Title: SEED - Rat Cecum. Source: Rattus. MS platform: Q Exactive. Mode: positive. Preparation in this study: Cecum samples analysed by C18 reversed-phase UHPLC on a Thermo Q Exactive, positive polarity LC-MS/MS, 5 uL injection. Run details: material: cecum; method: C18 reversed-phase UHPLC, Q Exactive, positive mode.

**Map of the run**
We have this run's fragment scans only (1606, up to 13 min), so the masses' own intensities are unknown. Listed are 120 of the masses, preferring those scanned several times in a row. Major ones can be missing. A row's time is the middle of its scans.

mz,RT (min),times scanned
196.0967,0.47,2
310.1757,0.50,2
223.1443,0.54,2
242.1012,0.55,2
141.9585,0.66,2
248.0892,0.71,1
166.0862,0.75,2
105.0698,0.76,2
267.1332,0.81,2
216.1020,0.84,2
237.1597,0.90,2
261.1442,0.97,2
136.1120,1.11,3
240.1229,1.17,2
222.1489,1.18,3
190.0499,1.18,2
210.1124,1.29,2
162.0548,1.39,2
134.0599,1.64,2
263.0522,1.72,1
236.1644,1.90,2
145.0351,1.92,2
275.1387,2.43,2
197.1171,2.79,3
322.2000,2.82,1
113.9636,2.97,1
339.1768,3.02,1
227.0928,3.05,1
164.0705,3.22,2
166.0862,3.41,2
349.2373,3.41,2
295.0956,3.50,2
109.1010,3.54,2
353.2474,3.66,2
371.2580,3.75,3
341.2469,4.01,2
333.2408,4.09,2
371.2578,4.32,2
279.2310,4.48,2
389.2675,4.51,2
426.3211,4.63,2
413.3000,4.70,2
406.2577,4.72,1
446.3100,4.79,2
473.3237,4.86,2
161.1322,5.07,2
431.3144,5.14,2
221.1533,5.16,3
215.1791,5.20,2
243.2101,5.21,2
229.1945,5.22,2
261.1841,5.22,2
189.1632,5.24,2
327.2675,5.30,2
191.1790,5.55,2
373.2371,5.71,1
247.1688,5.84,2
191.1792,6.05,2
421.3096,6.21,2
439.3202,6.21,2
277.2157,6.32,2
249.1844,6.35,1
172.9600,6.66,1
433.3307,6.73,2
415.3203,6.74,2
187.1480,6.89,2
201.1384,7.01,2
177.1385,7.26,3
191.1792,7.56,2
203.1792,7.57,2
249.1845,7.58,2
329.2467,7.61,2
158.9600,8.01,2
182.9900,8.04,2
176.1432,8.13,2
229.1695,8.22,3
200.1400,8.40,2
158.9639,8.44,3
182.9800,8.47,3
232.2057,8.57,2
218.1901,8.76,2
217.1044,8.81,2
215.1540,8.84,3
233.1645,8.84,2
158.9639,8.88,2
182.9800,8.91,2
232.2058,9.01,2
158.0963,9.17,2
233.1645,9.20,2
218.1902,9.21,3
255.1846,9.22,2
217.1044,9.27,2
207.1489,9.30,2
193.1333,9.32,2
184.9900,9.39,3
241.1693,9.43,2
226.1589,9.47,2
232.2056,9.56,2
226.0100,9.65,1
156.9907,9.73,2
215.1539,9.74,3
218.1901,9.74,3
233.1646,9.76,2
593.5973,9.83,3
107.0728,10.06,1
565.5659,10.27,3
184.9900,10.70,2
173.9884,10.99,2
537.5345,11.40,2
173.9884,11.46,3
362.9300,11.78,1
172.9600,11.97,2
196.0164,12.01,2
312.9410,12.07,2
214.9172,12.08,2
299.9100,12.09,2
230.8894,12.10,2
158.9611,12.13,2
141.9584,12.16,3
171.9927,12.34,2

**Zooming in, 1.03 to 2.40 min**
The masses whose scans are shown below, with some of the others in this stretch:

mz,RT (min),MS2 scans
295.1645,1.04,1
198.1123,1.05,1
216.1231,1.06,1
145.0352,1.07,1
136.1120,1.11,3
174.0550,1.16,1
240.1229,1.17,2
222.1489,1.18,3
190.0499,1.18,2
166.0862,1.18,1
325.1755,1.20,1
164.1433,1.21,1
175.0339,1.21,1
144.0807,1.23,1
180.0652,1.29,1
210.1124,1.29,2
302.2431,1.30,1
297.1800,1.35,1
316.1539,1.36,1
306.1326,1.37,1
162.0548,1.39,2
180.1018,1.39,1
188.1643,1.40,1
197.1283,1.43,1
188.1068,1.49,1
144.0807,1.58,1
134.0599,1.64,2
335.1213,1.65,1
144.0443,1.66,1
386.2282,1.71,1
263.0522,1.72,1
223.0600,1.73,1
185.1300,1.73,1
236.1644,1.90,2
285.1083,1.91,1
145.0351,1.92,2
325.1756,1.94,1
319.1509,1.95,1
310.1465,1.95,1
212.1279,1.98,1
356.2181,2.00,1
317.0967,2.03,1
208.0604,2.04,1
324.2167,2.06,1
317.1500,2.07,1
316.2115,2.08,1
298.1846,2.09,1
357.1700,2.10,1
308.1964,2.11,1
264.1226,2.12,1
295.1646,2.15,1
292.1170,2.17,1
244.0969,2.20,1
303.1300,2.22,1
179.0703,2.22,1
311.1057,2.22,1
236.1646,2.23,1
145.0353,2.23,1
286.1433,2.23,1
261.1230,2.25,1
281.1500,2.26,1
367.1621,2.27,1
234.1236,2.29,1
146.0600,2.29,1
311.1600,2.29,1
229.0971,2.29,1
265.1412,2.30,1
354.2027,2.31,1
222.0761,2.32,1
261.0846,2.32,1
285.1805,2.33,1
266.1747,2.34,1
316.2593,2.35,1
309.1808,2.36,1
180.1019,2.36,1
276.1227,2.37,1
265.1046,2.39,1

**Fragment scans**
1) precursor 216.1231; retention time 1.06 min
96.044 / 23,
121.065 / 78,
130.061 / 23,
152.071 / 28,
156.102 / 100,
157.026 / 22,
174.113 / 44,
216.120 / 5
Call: Assigned product ions: 156.102 C8H14NO2+, 121.065 C8H9O+. Ion C10H18NO4+, likely [M+H]+ of C10H17NO4; structure open.

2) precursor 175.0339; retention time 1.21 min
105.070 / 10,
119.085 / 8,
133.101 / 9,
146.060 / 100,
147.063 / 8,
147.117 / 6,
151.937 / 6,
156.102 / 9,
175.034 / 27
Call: No annotation.

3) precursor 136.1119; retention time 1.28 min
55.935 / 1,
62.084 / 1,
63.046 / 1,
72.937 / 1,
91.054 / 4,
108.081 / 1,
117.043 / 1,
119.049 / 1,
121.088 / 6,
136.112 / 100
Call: Assigned product ions: 108.081 C7H10N+, 91.054 C7H7+. The ion is C9H14N+.

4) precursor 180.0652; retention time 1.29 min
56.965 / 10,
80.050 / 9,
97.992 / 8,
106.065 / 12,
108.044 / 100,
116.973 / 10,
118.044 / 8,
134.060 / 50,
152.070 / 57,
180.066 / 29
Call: The ion is C9H10NO3+.
Ranked candidates: 2-[2-formyl-5-(hydroxymethyl)pyrrol-1-yl]propanoic acid, CC(C(=O)O)n1c(C=O)ccc1CO as [M+H-H2O]+ (in silico), p=0.17; CC1C(=O)OCc2ccc(C=O)n21 as [M+H]+, p=0.04; something else, p=0.79

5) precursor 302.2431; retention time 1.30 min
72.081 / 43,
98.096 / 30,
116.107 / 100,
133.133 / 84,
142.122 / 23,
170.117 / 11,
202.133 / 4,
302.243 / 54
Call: Ion C15H32N3O3+, likely [M+H]+ of C15H31N3O3; structure open.

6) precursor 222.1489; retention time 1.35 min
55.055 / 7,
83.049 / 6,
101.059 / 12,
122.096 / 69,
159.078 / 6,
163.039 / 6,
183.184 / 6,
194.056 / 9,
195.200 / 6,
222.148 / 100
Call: Fragments: 122.096 C8H12N+, 101.059 C5H9O2+. The ion is C13H20NO2+.
Ranked candidates for C13H20NO2 [M]+: Cc1cc(C)[n+](CCCCC(=O)O)c(C)c1 (in silico), p=0.14; something else, p=0.86

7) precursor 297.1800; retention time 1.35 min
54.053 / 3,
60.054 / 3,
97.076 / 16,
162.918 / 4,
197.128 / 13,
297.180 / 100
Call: Ion C15H25N2O4+, likely [M+H]+ of C15H24N2O4; structure open.
Ranked candidates for C15H24N2O4 [M+H]+: C=CC(CN(C(=O)OC(C)(C)C)C(C)CC#N)C(=O)OC, p=0.13; something else, p=0.87

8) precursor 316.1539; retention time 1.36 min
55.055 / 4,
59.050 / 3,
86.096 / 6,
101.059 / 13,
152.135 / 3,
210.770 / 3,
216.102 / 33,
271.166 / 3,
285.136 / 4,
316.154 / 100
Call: The ion is C18H22NO4+.

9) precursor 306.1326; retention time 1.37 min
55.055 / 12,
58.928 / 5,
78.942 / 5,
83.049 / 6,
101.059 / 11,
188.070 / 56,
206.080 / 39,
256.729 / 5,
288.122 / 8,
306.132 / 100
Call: Fragment formulas: 288.122 C16H18NO4+, 206.080 C11H12NO3+, 188.070 C11H10NO2+, 101.059 C5H9O2+, 83.049 C5H7O+, 55.055 C4H7+. Best ion formula, uncertain: C16H20NO5+.

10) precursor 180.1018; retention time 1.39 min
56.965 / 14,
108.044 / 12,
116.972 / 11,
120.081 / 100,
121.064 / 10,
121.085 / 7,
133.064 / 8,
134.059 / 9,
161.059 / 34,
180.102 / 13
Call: Ion C10H14NO2+, likely [M+H]+ of C10H13NO2; structure open.
Ranked candidates for C10H13NO2 [M+H]+: Methyl l-phenylalaninate, COC(=O)C(N)Cc1ccccc1, p=0.24; methyl 2,3,4,5-tetrahydro-1H-indole-2-carboxylate, COC(=O)C1CC2=C(C=CCC2)N1, p=0.03; something else, p=0.73

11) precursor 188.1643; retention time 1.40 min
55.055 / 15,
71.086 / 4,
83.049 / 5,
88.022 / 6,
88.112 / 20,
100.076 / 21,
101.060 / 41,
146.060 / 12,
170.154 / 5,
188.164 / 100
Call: Ion C10H22NO2+, likely [M+H]+ of C10H21NO2; structure open.

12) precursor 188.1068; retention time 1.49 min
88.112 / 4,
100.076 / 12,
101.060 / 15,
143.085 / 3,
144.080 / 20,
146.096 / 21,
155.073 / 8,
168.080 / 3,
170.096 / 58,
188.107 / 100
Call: Assigned ions: 170.096 C12H12N+, 146.096 C10H12N+, 144.080 C10H10N+. The ion is C12H14NO+.

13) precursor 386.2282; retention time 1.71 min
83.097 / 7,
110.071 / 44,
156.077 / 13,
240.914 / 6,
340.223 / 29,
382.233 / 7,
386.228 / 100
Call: Assigned ions: 340.223 C17H30N3O4+, 156.077 C6H10N3O2+, 110.071 C5H8N3+. Best ion formula, uncertain: C18H32N3O6+. Likely class: Carboxylic acids and derivatives.

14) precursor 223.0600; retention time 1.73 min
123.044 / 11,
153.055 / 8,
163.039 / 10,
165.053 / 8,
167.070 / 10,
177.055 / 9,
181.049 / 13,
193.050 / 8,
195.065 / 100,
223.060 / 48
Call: The ion is C11H11O5+.

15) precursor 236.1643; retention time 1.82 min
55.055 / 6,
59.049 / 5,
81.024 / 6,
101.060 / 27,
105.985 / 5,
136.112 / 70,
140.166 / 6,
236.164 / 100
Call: The ion is C14H22NO2+.

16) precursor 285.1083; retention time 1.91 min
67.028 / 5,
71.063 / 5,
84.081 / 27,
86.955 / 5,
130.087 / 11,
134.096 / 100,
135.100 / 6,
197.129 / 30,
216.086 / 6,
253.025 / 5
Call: Candidate ion formulas, none certain: C12H17N2O6+ 0.67. The first would be C12H16N2O6 as [M+H]+. If C12H17N2O6+: assigned ions: 216.086 C9H14NO5+, 197.129 C10H17N2O2+, 134.096 C9H12N+, 130.087 C6H12NO2+, 84.081 C5H10N+.

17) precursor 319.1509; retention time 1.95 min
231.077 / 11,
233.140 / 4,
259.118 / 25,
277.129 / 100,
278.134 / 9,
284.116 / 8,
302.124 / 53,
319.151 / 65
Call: Best ion formula, uncertain: C14H19N6O3+.

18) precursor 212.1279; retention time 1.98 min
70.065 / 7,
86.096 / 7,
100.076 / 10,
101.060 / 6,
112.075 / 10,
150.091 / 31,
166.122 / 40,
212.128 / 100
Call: Fragment formulas: 166.122 C10H16NO+, 150.091 C9H12NO+, 112.075 C6H10NO+, 100.076 C5H10NO+. The ion is C11H18NO3+.
Ranked candidates for C11H17NO3 [M+H]+: 3-methyl-2-(pent-4-ynoylamino)pentanoic acid, C#CCCC(=O)NC(C(=O)O)C(C)CC, p=0.07; 4-methyl-2-(pent-4-ynoylamino)pentanoic acid, C#CCCC(=O)NC(CC(C)C)C(=O)O, p=0.06; C#CCCCC(=O)NC(C(=O)O)C(C)C (in silico), p=0.04; something else, p=0.83

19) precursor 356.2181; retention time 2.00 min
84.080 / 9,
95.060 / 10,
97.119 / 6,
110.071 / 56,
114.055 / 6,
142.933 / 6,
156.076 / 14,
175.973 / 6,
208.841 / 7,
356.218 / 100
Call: Fragment formulas: 156.076 C6H10N3O2+, 110.071 C5H8N3+, 95.060 C5H7N2+, 84.080 C5H10N+. The ion is C17H30N3O5+. Likely class: Carboxylic acids and derivatives.
Ranked candidates for C17H29N3O5 [M+H]+: N(alpha)-acetyl-N(tele)-(1,4-dihydroxynonan-3-yl)-histidine, CCCCCC(O)C(CCO)n1cnc(CC(NC(C)=O)C(=O)O)c1, p=0.15; COC(CCCCCCCC(=O)NC(Cc1cnc[nH]1)C(=O)O)OC (in silico), p=0.04; something else, p=0.81

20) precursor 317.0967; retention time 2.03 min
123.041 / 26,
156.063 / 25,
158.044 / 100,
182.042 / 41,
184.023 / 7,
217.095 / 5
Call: Ion C11H14N6NaO4+, likely [M+Na]+ of C11H14N6O4; structure open.

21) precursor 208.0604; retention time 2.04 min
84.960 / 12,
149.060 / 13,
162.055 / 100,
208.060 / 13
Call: Ion C10H10NO4+, likely [M+H]+ of C10H9NO4; structure open.

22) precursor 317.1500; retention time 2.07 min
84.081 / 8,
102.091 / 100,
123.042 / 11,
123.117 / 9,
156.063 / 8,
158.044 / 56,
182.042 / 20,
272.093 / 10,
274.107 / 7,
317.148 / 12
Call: Losses from the precursor: C2H7N to 272.093. Fragments with one fitting formula: 123.117 C9H15+, 102.091 C5H12NO+, 84.081 C5H10N+.

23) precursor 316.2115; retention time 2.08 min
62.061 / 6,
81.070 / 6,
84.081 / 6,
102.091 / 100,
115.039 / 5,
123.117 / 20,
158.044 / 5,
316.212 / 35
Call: Ion C16H30NO5+, likely [M+H]+ of C16H29NO5; structure open. Likely class: Fatty Acyls.
Ranked candidates for C16H29NO5 [M+H]+: COC(=O)CCC(=O)OCCN1C(C)(C)CC(O)CC1(C)C, p=0.11; CC1(C)CC(OC(=O)CCCC(=O)O)CC(C)(C)N1CCO (in silico), p=0.03; COC(=O)CCC(=O)OC1CC(C)(C)N(CCO)C(C)(C)C1 (in silico), p=0.03; something else, p=0.83

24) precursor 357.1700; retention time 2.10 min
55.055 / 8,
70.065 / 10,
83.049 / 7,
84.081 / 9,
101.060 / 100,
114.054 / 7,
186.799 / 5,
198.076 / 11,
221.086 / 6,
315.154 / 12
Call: Fragments with one fitting formula: 114.054 C5H8NO2+, 101.060 C5H9O2+, 84.081 C5H10N+, 70.065 C4H8N+, 55.055 C4H7+.

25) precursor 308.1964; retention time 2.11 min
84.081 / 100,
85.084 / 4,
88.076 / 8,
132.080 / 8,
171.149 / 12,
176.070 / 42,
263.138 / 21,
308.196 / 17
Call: The ion is C16H26N3O3+.

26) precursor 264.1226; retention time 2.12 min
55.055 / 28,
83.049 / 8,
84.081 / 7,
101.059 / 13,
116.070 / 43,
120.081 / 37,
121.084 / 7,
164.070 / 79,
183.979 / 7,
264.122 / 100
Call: Fragment formulas: 164.070 C9H10NO2+, 120.081 C8H10N+, 116.070 C5H10NO2+, 55.055 C4H7+. The ion is C14H18NO4+.

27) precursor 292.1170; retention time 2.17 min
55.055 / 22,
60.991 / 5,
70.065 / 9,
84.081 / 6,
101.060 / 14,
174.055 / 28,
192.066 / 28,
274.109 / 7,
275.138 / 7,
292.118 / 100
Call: Peaks explained: 192.066 C10H10NO3+, 174.055 C10H8NO2+. Ion C15H18NO5+, likely [M+H]+ of C15H17NO5; structure open.

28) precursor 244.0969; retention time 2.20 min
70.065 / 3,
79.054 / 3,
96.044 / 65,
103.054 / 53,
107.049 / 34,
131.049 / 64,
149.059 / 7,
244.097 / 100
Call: The ion is C14H14NO3+. Likely class: Phenylpropanoic acids.

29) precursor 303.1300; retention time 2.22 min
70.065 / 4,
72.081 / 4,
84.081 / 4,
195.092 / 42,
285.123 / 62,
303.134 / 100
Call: Fragments with one fitting formula: 84.081 C5H10N+, 72.081 C4H10N+, 70.065 C4H8N+.

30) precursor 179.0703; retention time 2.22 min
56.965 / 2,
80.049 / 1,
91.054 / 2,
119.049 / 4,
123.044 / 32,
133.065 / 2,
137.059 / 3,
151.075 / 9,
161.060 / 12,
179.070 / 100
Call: Ion C10H11O3+, likely [M+H]+ of C10H10O3; structure open.
Ranked candidates for C10H10O3 [M+H]+: 5,6-dihydroxy-2-methyl-2,3-dihydroinden-1-one, CC1Cc2cc(O)c(O)cc2C1=O, p=0.18; 3-(3,4-dihydroxyphenyl)-2-methylprop-2-enal, CC(C=O)=Cc1ccc(O)c(O)c1, p=0.04; 6,7-dihydroxy-3,4-dihydro-2H-naphthalen-1-one, O=C1CCCc2cc(O)c(O)cc21, p=0.03; something else, p=0.75

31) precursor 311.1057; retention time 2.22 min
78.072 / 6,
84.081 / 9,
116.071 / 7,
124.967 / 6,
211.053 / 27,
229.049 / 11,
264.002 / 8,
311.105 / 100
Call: Candidate ion formulas, none certain: C14H19N2O4S+ 0.10. Fragments with one fitting formula: 116.071 C5H10NO2+, 84.081 C5H10N+.

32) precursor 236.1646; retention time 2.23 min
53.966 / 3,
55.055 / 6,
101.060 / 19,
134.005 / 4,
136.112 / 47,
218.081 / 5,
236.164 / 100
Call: The ion is C14H22NO2+.

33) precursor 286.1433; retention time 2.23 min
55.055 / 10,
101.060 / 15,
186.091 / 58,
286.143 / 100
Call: The ion is C17H20NO3+.

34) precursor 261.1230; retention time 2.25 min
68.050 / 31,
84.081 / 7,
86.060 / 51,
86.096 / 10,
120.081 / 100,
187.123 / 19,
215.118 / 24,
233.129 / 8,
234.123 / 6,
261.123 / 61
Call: Ion C14H17N2O3+, likely [M+H]+ of C14H16N2O3; structure open. Likely class: Carboxylic acids and derivatives.
Ranked candidates for C14H16N2O3 [M+H]+: cyclo(Phe-4-Hyp), O=C1C(Cc2ccccc2)N=C(O)C2CC(O)CN12, p=0.25; cyclo(-L-Phe-D-6-Hyp), O=C1C(Cc2ccccc2)N=C(O)C2(O)CCCN12, p=0.21; 3S-hydroxylcyclo(S-Pro-S-Phe), O=C1NC(Cc2ccccc2)C(=O)N2C(O)CCC12, p=0.15; something else, p=0.39

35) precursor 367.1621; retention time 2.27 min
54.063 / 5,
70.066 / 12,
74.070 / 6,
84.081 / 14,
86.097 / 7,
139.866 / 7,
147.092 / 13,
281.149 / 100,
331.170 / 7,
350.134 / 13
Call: Candidate ion formulas, none certain: C19H24N2NaO4+ 0.37; C16H23N4O6+ 0.14. Fragments with one fitting formula: 147.092 C9H11N2+, 86.097 C5H12N+, 84.081 C5H10N+, 70.066 C4H8N+.

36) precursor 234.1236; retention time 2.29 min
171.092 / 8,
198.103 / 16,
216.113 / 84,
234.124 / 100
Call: Best ion formula, uncertain: C12H16N3O2+.

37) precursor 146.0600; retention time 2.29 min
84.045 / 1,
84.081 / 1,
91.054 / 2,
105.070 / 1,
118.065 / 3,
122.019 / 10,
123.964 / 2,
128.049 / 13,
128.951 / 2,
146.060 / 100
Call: The ion is C9H8NO+. Likely class: Quinolines and derivatives.

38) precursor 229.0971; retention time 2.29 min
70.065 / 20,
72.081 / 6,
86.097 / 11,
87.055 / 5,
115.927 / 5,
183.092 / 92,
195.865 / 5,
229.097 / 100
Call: Fragment formulas: 183.092 C12H11N2+, 87.055 C3H7N2O+, 70.065 C4H8N+. Best ion formula, uncertain: C13H13N2O2+.
Ranked candidates for C13H12N2O2 [M+H]+: CC1=NC(C(=O)O)Cc2c1[nH]c1ccccc21, p=0.32; something else, p=0.68

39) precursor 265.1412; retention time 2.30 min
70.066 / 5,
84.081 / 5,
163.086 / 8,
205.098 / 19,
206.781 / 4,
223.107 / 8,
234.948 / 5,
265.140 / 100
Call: Fragments with one fitting formula: 84.081 C5H10N+, 70.066 C4H8N+.

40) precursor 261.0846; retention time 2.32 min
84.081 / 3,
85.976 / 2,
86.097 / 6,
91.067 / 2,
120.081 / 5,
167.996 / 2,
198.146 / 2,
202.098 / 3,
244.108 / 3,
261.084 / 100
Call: Best ion formula, uncertain: C11H14N2NaO4+.

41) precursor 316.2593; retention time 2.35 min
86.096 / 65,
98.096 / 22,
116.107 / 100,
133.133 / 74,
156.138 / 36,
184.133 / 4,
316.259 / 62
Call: Fragments: 133.133 C6H17N2O+, 116.107 C6H14NO+, 86.096 C5H12N+. Formula only (level 4): C16H33N3O3, [M+H]+.

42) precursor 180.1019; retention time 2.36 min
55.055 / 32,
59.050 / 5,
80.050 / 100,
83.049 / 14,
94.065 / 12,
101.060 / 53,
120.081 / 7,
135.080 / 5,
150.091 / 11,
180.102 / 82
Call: The ion is C10H14NO2+.
Ranked candidates for C10H14NO2 [M]+: carboxybutylpyridinium, O=C(O)CCCC[n+]1ccccc1, p=0.29; something else, p=0.71

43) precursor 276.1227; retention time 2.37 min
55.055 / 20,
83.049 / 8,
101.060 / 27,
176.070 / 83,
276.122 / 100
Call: The ion is C15H18NO4+.

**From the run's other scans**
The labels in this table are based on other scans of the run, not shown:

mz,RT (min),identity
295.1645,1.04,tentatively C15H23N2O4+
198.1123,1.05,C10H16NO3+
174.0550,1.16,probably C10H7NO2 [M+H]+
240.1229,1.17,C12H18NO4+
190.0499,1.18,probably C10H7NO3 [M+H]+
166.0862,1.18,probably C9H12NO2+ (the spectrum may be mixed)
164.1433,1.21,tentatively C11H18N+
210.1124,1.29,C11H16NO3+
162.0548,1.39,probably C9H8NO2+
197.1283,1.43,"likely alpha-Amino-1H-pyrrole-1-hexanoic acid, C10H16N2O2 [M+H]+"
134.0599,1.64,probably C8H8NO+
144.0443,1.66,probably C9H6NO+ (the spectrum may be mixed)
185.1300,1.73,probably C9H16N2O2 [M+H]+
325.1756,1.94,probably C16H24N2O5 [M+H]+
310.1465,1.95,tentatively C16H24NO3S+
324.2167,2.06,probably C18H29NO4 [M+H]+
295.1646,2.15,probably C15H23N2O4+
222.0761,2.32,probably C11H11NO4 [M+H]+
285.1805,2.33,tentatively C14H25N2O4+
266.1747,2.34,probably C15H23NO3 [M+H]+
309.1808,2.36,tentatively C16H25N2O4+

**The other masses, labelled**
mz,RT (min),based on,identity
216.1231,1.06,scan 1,probably C10H17NO4 [M+H]+
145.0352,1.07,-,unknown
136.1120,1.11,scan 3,C9H14N+
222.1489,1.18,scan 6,C13H20NO2+
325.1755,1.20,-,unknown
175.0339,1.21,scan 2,unknown
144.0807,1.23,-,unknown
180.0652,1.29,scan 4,C9H10NO3+
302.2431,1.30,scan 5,probably C15H31N3O3 [M+H]+
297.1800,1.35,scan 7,probably C15H24N2O4 [M+H]+
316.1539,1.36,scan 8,C18H22NO4+
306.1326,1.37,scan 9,tentatively C16H20NO5+
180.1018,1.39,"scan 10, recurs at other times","probably C10H13NO2 [M+H]+ (perhaps background, or a peak's tail)"
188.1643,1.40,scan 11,probably C10H21NO2 [M+H]+
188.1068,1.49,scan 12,C12H14NO+
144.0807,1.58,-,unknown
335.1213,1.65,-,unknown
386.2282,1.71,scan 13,tentatively C18H32N3O6+
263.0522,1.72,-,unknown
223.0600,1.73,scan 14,C11H11O5+
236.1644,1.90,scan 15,C14H22NO2+
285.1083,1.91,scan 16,unknown
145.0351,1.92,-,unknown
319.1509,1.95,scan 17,tentatively C14H19N6O3+
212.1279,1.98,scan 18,C11H18NO3+
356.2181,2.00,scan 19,C17H30N3O5+
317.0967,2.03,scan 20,probably C11H14N6O4 [M+Na]+
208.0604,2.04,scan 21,probably C10H9NO4 [M+H]+
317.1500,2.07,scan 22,unknown
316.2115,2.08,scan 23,probably C16H29NO5 [M+H]+
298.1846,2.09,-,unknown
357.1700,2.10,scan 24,unknown
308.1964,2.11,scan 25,C16H26N3O3+
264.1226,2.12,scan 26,C14H18NO4+
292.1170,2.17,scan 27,probably C15H17NO5 [M+H]+
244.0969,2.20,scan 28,C14H14NO3+
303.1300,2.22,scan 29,unknown
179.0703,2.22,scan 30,probably C10H10O3 [M+H]+
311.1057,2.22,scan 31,unknown
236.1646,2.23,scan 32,C14H22NO2+
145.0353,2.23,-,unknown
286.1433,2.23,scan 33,C17H20NO3+
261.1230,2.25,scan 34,probably C14H16N2O3 [M+H]+
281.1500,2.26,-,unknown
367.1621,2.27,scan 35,unknown
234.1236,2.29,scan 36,tentatively C12H16N3O2+
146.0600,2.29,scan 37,C9H8NO+
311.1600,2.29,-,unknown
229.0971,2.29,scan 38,tentatively C13H13N2O2+
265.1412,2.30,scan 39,unknown
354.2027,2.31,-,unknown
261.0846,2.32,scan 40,tentatively C11H14N2NaO4+
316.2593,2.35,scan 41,probably C16H33N3O3 [M+H]+
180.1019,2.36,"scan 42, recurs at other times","C10H14NO2+ (perhaps background, or a peak's tail)"
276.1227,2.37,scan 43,C15H18NO4+
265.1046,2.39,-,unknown